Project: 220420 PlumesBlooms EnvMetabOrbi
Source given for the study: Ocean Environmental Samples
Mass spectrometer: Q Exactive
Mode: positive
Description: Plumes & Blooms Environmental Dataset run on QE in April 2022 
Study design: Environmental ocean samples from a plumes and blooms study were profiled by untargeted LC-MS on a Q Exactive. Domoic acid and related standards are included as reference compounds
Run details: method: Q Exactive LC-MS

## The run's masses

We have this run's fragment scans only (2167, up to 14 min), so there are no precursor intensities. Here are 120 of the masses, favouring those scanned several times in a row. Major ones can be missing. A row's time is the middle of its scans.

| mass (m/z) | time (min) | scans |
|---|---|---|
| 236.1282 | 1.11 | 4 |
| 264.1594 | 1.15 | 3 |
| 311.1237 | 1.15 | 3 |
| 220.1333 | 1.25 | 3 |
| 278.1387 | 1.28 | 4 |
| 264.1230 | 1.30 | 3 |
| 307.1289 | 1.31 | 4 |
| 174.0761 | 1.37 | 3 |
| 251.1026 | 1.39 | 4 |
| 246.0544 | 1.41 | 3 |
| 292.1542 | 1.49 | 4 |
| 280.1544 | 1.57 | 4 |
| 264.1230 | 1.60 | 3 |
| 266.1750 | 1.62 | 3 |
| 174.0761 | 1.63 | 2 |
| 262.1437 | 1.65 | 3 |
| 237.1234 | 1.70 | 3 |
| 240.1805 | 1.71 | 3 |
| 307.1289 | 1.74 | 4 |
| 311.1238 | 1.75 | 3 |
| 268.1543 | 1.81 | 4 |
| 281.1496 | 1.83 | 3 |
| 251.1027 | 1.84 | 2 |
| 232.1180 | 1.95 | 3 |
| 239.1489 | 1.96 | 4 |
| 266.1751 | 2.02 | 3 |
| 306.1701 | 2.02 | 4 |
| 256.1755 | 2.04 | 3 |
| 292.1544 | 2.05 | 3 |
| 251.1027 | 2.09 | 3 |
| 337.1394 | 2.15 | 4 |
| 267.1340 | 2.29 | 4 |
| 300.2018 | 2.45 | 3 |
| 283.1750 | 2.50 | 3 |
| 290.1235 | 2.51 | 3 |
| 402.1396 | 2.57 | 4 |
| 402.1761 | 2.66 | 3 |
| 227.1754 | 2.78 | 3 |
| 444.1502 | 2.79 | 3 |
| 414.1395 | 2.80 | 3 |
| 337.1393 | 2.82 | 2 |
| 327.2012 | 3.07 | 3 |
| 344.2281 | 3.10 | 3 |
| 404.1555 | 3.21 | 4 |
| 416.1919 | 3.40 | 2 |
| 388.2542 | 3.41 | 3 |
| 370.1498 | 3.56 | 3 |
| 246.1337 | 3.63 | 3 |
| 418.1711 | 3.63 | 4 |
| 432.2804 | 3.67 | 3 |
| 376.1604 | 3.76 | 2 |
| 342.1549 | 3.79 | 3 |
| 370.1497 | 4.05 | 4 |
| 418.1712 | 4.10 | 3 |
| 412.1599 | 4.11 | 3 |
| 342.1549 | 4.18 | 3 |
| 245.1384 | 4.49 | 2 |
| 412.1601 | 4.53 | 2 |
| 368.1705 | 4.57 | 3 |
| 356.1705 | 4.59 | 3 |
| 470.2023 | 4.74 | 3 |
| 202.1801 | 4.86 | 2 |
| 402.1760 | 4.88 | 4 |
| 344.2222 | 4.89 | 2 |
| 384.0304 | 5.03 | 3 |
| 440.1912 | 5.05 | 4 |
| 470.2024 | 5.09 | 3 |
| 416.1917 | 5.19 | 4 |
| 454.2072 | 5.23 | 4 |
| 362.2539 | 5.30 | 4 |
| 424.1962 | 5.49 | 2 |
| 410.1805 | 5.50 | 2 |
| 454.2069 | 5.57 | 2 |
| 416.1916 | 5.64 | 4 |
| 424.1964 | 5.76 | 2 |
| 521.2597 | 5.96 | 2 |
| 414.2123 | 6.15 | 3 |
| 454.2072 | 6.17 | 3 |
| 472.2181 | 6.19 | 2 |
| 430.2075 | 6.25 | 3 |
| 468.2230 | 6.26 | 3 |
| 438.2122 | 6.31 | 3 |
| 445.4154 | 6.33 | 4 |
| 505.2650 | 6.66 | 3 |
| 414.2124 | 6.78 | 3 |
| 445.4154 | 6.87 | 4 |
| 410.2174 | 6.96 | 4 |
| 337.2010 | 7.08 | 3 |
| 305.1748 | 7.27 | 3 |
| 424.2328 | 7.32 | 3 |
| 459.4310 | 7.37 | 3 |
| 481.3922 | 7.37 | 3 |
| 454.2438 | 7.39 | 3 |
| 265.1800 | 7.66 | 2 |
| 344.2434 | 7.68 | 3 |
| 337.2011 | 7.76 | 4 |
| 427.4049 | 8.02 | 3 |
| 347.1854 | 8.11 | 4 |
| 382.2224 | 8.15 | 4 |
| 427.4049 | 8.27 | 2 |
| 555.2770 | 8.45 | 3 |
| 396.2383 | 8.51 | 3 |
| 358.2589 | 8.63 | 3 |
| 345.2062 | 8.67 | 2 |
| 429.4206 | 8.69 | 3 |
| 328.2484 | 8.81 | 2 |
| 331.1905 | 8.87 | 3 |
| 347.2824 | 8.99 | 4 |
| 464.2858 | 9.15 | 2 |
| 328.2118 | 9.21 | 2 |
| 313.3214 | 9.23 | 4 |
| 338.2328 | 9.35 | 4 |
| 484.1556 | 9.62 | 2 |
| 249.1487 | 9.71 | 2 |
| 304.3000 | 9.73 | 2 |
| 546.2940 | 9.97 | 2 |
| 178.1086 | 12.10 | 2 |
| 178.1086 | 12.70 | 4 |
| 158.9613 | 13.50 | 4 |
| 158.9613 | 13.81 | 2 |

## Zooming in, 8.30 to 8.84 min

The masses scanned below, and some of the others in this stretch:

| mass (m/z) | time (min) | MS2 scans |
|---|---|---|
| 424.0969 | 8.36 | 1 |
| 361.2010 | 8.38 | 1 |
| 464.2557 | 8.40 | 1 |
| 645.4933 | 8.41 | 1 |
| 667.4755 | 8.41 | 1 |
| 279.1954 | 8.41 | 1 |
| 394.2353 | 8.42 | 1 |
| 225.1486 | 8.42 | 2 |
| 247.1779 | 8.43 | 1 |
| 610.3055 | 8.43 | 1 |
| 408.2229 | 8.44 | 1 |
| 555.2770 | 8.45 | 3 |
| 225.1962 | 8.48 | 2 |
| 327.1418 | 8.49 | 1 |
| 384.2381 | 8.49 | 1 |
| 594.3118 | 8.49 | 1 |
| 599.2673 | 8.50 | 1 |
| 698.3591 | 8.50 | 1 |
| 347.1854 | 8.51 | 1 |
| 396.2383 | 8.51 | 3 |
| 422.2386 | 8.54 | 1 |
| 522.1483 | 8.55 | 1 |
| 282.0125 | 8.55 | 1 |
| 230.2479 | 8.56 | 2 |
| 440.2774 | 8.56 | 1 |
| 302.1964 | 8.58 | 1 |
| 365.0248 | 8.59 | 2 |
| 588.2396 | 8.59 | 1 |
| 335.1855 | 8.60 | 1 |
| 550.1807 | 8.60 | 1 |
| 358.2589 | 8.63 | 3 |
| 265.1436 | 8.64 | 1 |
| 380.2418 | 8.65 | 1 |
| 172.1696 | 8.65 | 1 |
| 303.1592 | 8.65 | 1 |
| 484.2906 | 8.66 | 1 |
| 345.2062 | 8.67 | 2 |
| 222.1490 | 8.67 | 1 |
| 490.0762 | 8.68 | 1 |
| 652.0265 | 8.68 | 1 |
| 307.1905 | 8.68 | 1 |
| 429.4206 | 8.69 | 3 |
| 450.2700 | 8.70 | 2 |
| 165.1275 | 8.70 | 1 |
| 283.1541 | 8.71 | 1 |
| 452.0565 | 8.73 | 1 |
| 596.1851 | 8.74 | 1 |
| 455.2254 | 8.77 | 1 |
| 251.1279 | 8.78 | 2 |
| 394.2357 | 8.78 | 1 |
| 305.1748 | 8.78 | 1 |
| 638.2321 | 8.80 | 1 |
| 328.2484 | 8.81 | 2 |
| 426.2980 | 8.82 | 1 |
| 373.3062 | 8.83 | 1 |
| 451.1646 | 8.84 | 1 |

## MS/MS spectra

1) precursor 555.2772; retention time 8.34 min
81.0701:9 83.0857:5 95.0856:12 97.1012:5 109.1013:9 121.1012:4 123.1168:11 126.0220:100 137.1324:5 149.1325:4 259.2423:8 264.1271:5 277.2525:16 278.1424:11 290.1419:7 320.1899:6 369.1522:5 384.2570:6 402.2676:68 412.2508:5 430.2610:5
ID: C24H47N2O8S2+; most likely C24H46N2O8S2 as [M+H]+. No structure assigned. (p = 0.76).
Assigned peaks:
  81.0701 C6H9+
  83.0857 C6H11+
  95.0856 C7H11+
  97.1012 C7H13+
  109.1013 C8H13+
  121.1012 C9H13+
  123.1168 C9H15+
  126.0220 C2H8NO3S+
  137.1324 C10H17+
  149.1325 C11H17+
  259.2423 C19H31+
  264.1271 C11H22NO4S+
  277.2525 C19H33O+
  278.1424 C12H24NO4S+
  290.1419 C13H24NO4S+
  320.1899 C15H30NO4S+
  369.1522 C14H29N2O5S2+
  384.2570 C21H38NO3S+
  402.2676 C21H40NO4S+
  412.2508 C22H38NO4S+

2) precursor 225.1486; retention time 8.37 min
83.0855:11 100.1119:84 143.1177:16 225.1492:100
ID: The ion is C13H21O3+. This scan alone may not settle the call.

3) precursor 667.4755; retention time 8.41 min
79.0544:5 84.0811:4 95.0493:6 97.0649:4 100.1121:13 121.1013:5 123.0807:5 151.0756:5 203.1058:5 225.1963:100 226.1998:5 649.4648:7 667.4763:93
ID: Small ions: 123.0807 C8H11O+, 100.1121 C6H14N+, 95.0493 C6H7O+.

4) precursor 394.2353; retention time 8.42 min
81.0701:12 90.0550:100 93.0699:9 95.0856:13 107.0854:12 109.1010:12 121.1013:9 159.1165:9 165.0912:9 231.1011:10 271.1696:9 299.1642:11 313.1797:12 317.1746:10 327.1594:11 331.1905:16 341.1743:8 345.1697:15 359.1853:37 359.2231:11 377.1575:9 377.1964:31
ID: Small ions: 165.0912 C10H13O2+, 159.1165 C12H15+, 121.1013 C9H13+, 109.1010 C8H13+, 107.0854 C8H11+, 95.0856 C7H11+, 93.0699 C7H9+, 90.0550 C3H8NO2+, 81.0701 C6H9+. Candidate ion formulas, none certain: C18H37NO6P+ 0.16.

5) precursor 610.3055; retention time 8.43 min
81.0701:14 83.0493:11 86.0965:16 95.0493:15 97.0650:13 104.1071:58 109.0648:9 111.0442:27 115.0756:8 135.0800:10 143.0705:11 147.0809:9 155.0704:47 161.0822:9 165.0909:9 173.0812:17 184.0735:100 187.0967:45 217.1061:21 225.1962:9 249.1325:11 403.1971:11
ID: Small ions: 173.0812 C8H13O4+, 161.0822 C8H9N4+, 155.0704 C8H11O3+, 143.0705 C7H11O3+, 115.0756 C6H11O2+, 111.0442 C6H7O2+, 109.0648 C7H9O+, 104.1071 C5H14NO+, 97.0650 C6H9O+, 95.0493 C6H7O+, 86.0965 C5H12N+, 83.0493 C5H7O+, 81.0701 C6H9+. Possible markers: 104.1071 (choline).

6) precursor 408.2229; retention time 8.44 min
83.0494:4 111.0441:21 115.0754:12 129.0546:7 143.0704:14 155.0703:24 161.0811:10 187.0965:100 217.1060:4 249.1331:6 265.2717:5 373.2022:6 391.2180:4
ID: C18H34NO9+; most likely C18H30O9 as [M+NH4]+. No structure assigned. (p = 0.97). Likely class: Carboxylic acids and derivatives.
Assigned peaks:
  83.0494 C5H7O+
  111.0441 C6H7O2+
  115.0754 C6H11O2+
  129.0546 C6H9O3+
  143.0704 C7H11O3+
  155.0703 C8H11O3+
  161.0811 C7H13O4+
  187.0965 C9H15O4+
  249.1331 C11H21O6+
Chance of each structure for C18H30O9 [M+NH4]+:
  0.16 COC(=O)CCCCC(=O)OCCOCCOC(=O)CCCCC(=O)OC (in silico)
  0.05 CCCC(C(=O)OC)C(=O)OCCOCCOC(=O)C(CCC)C(=O)OC
  0.05 COC(=O)C(C(=O)OCCOCCOC(=O)C(C(=O)OC)C(C)C)C(C)C
  0.74 something else

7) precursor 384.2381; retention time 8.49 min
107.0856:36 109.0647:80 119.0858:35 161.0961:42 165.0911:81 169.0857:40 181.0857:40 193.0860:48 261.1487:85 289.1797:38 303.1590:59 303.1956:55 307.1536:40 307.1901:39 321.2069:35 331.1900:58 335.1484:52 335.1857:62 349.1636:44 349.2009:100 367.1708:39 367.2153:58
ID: C20H34NO6+; most likely C20H30O6 as [M+NH4]+. No structure assigned. (p = 0.98).
Assigned peaks:
  107.0856 C8H11+
  109.0647 C7H9O+
  119.0858 C9H11+
  161.0961 C11H13O+
  165.0911 C10H13O2+
  169.0857 C9H13O3+
  181.0857 C10H13O3+
  193.0860 C11H13O3+
  289.1797 C18H25O3+
  303.1590 C18H23O4+
  303.1956 C19H27O3+
  307.1536 C17H23O5+
  307.1901 C18H27O4+ (C2H7NO2 lost)
  321.2069 C19H29O4+ (CH5NO2 lost)
  331.1900 C20H27O4+ (2 H2O + NH3 lost)
  335.1857 C19H27O5+
  349.2009 C20H29O5+ (H2O + NH3 lost)

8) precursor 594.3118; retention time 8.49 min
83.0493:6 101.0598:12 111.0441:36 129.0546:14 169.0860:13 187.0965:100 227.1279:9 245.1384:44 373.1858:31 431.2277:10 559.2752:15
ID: C27H48NO13+; most likely C27H44O13 as [M+NH4]+. No structure assigned. (p = 0.98).
Assigned peaks:
  83.0493 C5H7O+
  101.0598 C5H9O2+
  111.0441 C6H7O2+
  129.0546 C6H9O3+
  169.0860 C9H13O3+
  187.0965 C9H15O4+
  227.1279 C12H19O4+
  245.1384 C12H21O5+
  373.1858 C18H29O8+
  431.2277 C21H35O9+
  559.2752 C27H43O12+ (H2O + NH3 lost)

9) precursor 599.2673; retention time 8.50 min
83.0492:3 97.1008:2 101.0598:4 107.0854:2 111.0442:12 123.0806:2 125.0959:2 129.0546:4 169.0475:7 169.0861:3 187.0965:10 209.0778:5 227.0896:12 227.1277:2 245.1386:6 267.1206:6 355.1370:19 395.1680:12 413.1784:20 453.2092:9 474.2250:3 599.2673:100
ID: Elutes with scan 8, and the two masses fit one molecule, C27H44O13, as [M+NH4]+ there and [M+Na]+ here. So this ion is probably C27H44NaO13+.
Assigned peaks:
  83.0492 C5H7O+
  97.1008 C7H13+
  101.0598 C5H9O2+
  107.0854 C8H11+
  111.0442 C6H7O2+
  123.0806 C8H11O+
  125.0959 C8H13O+
  129.0546 C6H9O3+
  169.0475 C6H10NaO4+
  169.0861 C9H13O3+
  187.0965 C9H15O4+
  209.0778 C9H14NaO4+
  227.0896 C9H16NaO5+
  227.1277 C12H19O4+
  245.1386 C12H21O5+
  267.1206 C12H20NaO5+
  355.1370 C15H24NaO8+
  395.1680 C18H28NaO8+
  413.1784 C18H30NaO9+
  453.2092 C21H34NaO9+
  474.2250 C26H34O8+•
  599.2673 C27H44NaO13+ (precursor)

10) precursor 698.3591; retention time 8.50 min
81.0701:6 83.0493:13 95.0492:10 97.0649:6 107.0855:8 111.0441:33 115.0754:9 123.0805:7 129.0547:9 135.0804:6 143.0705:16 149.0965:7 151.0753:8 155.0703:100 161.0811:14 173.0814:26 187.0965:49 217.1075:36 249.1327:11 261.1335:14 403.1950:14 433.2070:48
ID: C31H56NO16+; most likely C31H52O16 as [M+NH4]+. No structure assigned. (p = 0.87).
Assigned peaks:
  81.0701 C6H9+
  83.0493 C5H7O+
  95.0492 C6H7O+
  97.0649 C6H9O+
  107.0855 C8H11+
  111.0441 C6H7O2+
  115.0754 C6H11O2+
  123.0805 C8H11O+
  129.0547 C6H9O3+
  135.0804 C9H11O+
  143.0705 C7H11O3+
  149.0965 C10H13O+
  151.0753 C9H11O2+
  155.0703 C8H11O3+
  161.0811 C7H13O4+
  173.0814 C8H13O4+
  187.0965 C9H15O4+
  217.1075 C10H17O5+
  249.1327 C11H21O6+
  261.1335 C12H21O6+
  433.2070 C20H33O10+

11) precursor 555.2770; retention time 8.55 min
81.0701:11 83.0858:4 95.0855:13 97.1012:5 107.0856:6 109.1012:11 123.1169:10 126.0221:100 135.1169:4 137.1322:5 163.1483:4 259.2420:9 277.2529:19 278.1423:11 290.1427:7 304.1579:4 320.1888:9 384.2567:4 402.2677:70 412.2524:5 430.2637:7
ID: C24H47N2O8S2+; most likely C24H46N2O8S2 as [M+H]+. No structure assigned. (p = 0.76).
Assigned peaks:
  81.0701 C6H9+
  83.0858 C6H11+
  95.0855 C7H11+
  97.1012 C7H13+
  107.0856 C8H11+
  109.1012 C8H13+
  123.1169 C9H15+
  126.0221 C2H8NO3S+
  135.1169 C10H15+
  137.1322 C10H17+
  163.1483 C12H19+
  259.2420 C19H31+
  277.2529 C19H33O+
  278.1423 C12H24NO4S+
  290.1427 C13H24NO4S+
  304.1579 C14H26NO4S+
  320.1888 C15H30NO4S+
  384.2567 C21H38NO3S+
  402.2677 C21H40NO4S+
  412.2524 C22H38NO4S+
  430.2637 C22H40NO5S+

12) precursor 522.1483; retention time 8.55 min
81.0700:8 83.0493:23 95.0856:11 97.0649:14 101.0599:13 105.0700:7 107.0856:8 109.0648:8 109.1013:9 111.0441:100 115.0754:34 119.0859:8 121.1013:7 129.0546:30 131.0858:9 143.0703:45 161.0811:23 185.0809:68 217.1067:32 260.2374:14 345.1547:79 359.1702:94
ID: Small ions: 161.0811 C7H13O4+, 143.0703 C7H11O3+, 131.0858 C10H11+, 129.0546 C6H9O3+, 121.1013 C9H13+, 119.0859 C9H11+, 115.0754 C6H11O2+, 111.0441 C6H7O2+, 109.1013 C8H13+, 109.0648 C7H9O+, 107.0856 C8H11+, 105.0700 C8H9+, 101.0599 C5H9O2+, 97.0649 C6H9O+, 95.0856 C7H11+, 83.0493 C5H7O+, 81.0700 C6H9+. Candidate ion formulas, none certain: C19H29N3O12P+ 0.10.

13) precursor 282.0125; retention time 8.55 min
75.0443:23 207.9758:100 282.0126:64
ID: Formula only (level 4): C12H12BrNO2, [M+H]+.
Assigned peaks:
  75.0443 C3H7O2+
  207.9758 C9H7BrN+ (C3H6O2 lost)
  282.0126 C12H13BrNO2+ (precursor)

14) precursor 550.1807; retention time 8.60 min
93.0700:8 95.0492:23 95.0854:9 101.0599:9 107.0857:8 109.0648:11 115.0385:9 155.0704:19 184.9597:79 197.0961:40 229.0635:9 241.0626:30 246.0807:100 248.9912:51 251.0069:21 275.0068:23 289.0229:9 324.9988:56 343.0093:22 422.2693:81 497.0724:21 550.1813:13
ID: Small ions: 155.0704 C8H11O3+, 109.0648 C7H9O+, 107.0857 C8H11+, 101.0599 C5H9O2+, 95.0854 C7H11+, 95.0492 C6H7O+, 93.0700 C7H9+.

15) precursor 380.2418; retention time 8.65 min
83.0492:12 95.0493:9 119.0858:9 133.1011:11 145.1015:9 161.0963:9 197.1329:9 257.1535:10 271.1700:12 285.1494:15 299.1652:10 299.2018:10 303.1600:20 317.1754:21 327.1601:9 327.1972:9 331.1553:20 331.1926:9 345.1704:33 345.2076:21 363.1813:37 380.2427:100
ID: C21H34NO5+; most likely C21H30O5 as [M+NH4]+. No structure assigned. (p = 0.89).
Assigned peaks:
  83.0492 C5H7O+
  95.0493 C6H7O+
  119.0858 C9H11+
  133.1011 C10H13+
  145.1015 C11H13+
  161.0963 C11H13O+
  197.1329 C15H17+
  271.1700 C18H23O2+
  285.1494 C18H21O3+
  299.1652 C19H23O3+
  303.1600 C18H23O4+
  317.1754 C19H25O4+
  380.2427 C21H34NO5+ (precursor)

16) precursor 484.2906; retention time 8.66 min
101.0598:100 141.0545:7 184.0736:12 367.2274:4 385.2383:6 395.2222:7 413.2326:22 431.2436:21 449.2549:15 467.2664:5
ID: C25H42NO8+; most likely C25H38O8 as [M+NH4]+. No structure assigned. (p = 0.94).
Assigned peaks:
  101.0598 C5H9O2+
  141.0545 C7H9O3+
  367.2274 C24H31O3+
  385.2383 C24H33O4+
  395.2222 C25H31O4+
  413.2326 C25H33O5+
  431.2436 C25H35O6+ (2 H2O + NH3 lost)
  449.2549 C25H37O7+ (H2O + NH3 lost)

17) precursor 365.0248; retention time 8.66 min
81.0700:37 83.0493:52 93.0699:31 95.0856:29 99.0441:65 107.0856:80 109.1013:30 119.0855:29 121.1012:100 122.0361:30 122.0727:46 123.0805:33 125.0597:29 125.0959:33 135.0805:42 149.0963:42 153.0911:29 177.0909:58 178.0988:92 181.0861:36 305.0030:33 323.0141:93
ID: Precursor loses C2H2O to 323.0141, C2H4O2 to 305.0030. Small ions: 153.0911 C9H13O2+, 149.0963 C10H13O+, 135.0805 C9H11O+, 125.0959 C8H13O+, 125.0597 C7H9O2+, 123.0805 C8H11O+, 121.1012 C9H13+, 119.0855 C9H11+, 109.1013 C8H13+, 107.0856 C8H11+, 99.0441 C5H7O2+, 95.0856 C7H11+, 93.0699 C7H9+, 83.0493 C5H7O+, 81.0700 C6H9+. Candidate ion formulas, none certain: C17H14ClO5S+ 0.12; C14H14BrN4O3+ 0.08.

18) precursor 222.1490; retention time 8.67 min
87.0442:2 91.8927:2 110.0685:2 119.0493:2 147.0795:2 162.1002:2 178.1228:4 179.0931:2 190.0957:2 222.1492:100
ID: Ion formula probably C13H20NO2+.

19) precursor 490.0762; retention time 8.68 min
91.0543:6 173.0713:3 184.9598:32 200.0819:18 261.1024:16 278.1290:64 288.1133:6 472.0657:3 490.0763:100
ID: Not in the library, but it fragments like Coelenteramide (O=C(Cc1ccc(O)cc1)Nc1ncc(-c2ccc(O)cc2)nc1Cc1ccccc1) offset by +77.9105 = +Br -H. Likely C25H20BrN3O3, observed as [M+H]+. Probably a brominated form; the site is not known. Treat the relationship as a lead only.
Assigned peaks:
  91.0543 C7H7+
  184.9598 C7H6BrO+
  200.0819 C11H10N3O+
  261.1024 C17H13N2O+
  278.1290 C17H16N3O+
  288.1133 C18H14N3O+
  472.0657 C25H19BrN3O2+ (H2O lost)
  490.0763 C25H21BrN3O3+ (precursor)

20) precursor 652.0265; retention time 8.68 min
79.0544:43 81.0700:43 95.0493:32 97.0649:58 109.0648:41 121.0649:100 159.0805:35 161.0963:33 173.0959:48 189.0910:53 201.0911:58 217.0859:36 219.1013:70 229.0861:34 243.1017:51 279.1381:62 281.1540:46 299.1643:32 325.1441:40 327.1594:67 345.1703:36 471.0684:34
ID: Small ions: 173.0959 C12H13O+, 121.0649 C8H9O+, 109.0648 C7H9O+, 97.0649 C6H9O+, 95.0493 C6H7O+, 81.0700 C6H9+, 79.0544 C6H7+.

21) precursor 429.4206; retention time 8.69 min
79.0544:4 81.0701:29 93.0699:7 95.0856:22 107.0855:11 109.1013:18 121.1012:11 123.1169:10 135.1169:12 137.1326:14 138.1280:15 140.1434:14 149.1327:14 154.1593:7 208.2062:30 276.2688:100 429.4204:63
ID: Tentatively CC(C)=CCNCCCCN(CC=C(C)C)CC1C(C)=CCC2C(C)(C)CCCC12C or a related isomer (C29H52N2, [M+H]+). (p = 0.51).
Assigned peaks:
  79.0544 C6H7+
  81.0701 C6H9+
  93.0699 C7H9+
  95.0856 C7H11+
  107.0855 C8H11+
  109.1013 C8H13+
  121.1012 C9H13+
  123.1169 C9H15+
  135.1169 C10H15+
  137.1326 C10H17+
  138.1280 C9H16N+
  140.1434 C9H18N+
  149.1327 C11H17+
  154.1593 C10H20N+
  208.2062 C14H26N+
  276.2688 C19H34N+
  429.4204 C29H53N2+ (precursor)
Chance of each structure for C29H52N2 [M+H]+:
  0.19 CC(C)=CCNCCCCN(CC=C(C)C)CC1C(C)=CCC2C(C)(C)CCCC12C
  0.10 CC(C)=CCCC(C)=CCCC(C)=CCNCCCCNCC=C(C)CCC=C(C)C (in silico)
  0.71 something else

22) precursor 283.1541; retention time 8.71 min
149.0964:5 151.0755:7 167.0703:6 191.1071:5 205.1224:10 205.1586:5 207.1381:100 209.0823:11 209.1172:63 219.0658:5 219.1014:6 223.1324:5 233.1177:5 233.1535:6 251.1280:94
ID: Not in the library, but it fragments like Methyl jasmonate (CCC=CCC1C(=O)CCC1CC(=O)OC) offset by +58.0055 = +C2H2O2. Likely C15H22O5, observed as [M+H]+. The scaffold is a hypothesis.
Assigned peaks:
  149.0964 C10H13O+
  151.0755 C9H11O2+
  167.0703 C9H11O3+
  191.1071 C12H15O2+ (C3H8O3 lost)
  205.1224 C13H17O2+ (C2H6O3 lost)
  207.1381 C13H19O2+ (C2H4O3 lost)
  209.1172 C12H17O3+ (C3H6O2 lost)
  223.1324 C13H19O3+ (C2H4O2 lost)
  233.1177 C14H17O3+
  251.1280 C14H19O4+ (CH4O lost)

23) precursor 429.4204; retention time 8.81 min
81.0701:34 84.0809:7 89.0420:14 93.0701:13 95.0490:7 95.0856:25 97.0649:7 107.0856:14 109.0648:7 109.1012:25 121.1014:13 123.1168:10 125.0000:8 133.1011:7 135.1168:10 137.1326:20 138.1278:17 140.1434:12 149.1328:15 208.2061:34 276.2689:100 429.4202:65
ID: Tentatively CC(C)=CCNCCCCN(CC=C(C)C)CC1C(C)=CCC2C(C)(C)CCCC12C or a related isomer (C29H52N2, [M+H]+). (p = 0.50).
Assigned peaks:
  81.0701 C6H9+
  84.0809 C5H10N+
  93.0701 C7H9+
  95.0856 C7H11+
  107.0856 C8H11+
  109.1012 C8H13+
  121.1014 C9H13+
  123.1168 C9H15+
  133.1011 C10H13+
  135.1168 C10H15+
  137.1326 C10H17+
  138.1278 C9H16N+
  140.1434 C9H18N+
  149.1328 C11H17+
  208.2061 C14H26N+
  276.2689 C19H34N+
  429.4202 C29H53N2+ (precursor)
Chance of each structure for C29H52N2 [M+H]+:
  0.19 CC(C)=CCNCCCCN(CC=C(C)C)CC1C(C)=CCC2C(C)(C)CCCC12C
  0.10 CC(C)=CCCC(C)=CCCC(C)=CCNCCCCNCC=C(C)CCC=C(C)C (in silico)
  0.71 something else

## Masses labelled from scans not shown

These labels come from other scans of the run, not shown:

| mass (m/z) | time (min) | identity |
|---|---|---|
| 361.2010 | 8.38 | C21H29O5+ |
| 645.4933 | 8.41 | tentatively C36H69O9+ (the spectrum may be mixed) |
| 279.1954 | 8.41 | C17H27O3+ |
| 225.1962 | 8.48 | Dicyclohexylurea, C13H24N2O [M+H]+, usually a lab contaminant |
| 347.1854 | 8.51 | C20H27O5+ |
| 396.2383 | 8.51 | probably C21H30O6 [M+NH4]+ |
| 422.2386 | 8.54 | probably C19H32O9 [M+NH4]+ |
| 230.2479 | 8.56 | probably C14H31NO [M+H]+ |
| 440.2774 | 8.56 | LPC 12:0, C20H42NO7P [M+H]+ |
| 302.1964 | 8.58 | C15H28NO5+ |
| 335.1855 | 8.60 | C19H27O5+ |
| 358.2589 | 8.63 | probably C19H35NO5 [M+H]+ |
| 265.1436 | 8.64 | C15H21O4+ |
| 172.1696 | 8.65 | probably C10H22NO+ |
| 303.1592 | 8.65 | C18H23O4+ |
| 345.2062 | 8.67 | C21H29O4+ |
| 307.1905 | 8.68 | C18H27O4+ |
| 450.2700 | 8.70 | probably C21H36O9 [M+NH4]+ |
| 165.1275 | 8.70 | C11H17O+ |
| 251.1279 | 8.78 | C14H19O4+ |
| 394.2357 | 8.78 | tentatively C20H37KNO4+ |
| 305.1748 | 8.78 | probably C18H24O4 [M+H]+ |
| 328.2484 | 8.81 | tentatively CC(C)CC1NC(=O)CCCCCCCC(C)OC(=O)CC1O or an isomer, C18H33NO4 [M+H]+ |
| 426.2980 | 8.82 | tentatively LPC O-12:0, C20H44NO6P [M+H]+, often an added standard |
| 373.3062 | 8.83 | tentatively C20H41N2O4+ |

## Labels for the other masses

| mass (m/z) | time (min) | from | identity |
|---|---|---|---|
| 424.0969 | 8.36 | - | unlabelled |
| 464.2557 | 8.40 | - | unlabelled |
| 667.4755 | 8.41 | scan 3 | unlabelled |
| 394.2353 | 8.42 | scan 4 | unlabelled |
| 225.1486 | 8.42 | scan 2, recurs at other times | probably C13H21O3+ (perhaps background, or a peak's tail) |
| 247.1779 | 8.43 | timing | probably [M+Na]+ of the molecule that gives 225.1962 (Dicyclohexylurea), usually a lab contaminant |
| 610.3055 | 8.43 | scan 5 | unlabelled |
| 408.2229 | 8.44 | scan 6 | probably C18H30O9 [M+NH4]+ |
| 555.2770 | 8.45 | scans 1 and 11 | probably C24H46N2O8S2 [M+H]+ |
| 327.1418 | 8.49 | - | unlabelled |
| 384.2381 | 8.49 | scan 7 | probably C20H30O6 [M+NH4]+ |
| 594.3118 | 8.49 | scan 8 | probably C27H44O13 [M+NH4]+ |
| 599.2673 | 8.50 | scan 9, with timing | probably [M+Na]+ of the molecule that gives 594.3118 (C27H44O13) |
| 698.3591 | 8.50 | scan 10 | probably C31H52O16 [M+NH4]+ |
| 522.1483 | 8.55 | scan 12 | unlabelled |
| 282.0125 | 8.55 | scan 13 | probably C12H12BrNO2 [M+H]+ |
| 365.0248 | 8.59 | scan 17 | unlabelled |
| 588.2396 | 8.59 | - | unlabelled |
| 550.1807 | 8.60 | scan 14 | unlabelled |
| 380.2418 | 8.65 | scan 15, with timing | probably C21H30O5 [M+NH4]+, though it may just be [M+Na]+ of the molecule that gives 358.2589 (C19H35NO5) |
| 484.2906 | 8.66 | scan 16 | probably C25H38O8 [M+NH4]+ |
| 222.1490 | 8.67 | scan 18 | tentatively C13H20NO2+ |
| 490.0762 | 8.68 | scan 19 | probably C25H20BrN3O3 [M+H]+ |
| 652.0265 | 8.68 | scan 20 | unlabelled |
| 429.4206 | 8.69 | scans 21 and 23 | tentatively CC(C)=CCNCCCCN(CC=C(C)C)CC1C(C)=CCC2C(C)(C)CCCC12C or an isomer, C29H52N2 [M+H]+ |
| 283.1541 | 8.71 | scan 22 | probably C15H22O5 [M+H]+ |
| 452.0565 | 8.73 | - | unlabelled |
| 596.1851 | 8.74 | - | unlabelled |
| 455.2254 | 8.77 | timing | probably [M+Na]+ of the molecule that gives 450.2700 (C21H36O9) |
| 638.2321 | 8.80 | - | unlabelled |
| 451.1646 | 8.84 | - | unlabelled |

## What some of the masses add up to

- At 8.48 min, 2 masses probably come from one molecule, Dicyclohexylurea (C13H24N2O), usually a lab contaminant: 225.1962 [M+H]+ and 247.1779 [M+Na]+.
- At 8.49 min, 2 masses probably come from one molecule, C27H44O13: 594.3118 [M+NH4]+ and 599.2673 [M+Na]+.
- At 8.70 min, 2 masses probably come from one molecule, C21H36O9: 450.2700 [M+NH4]+ and 455.2254 [M+Na]+.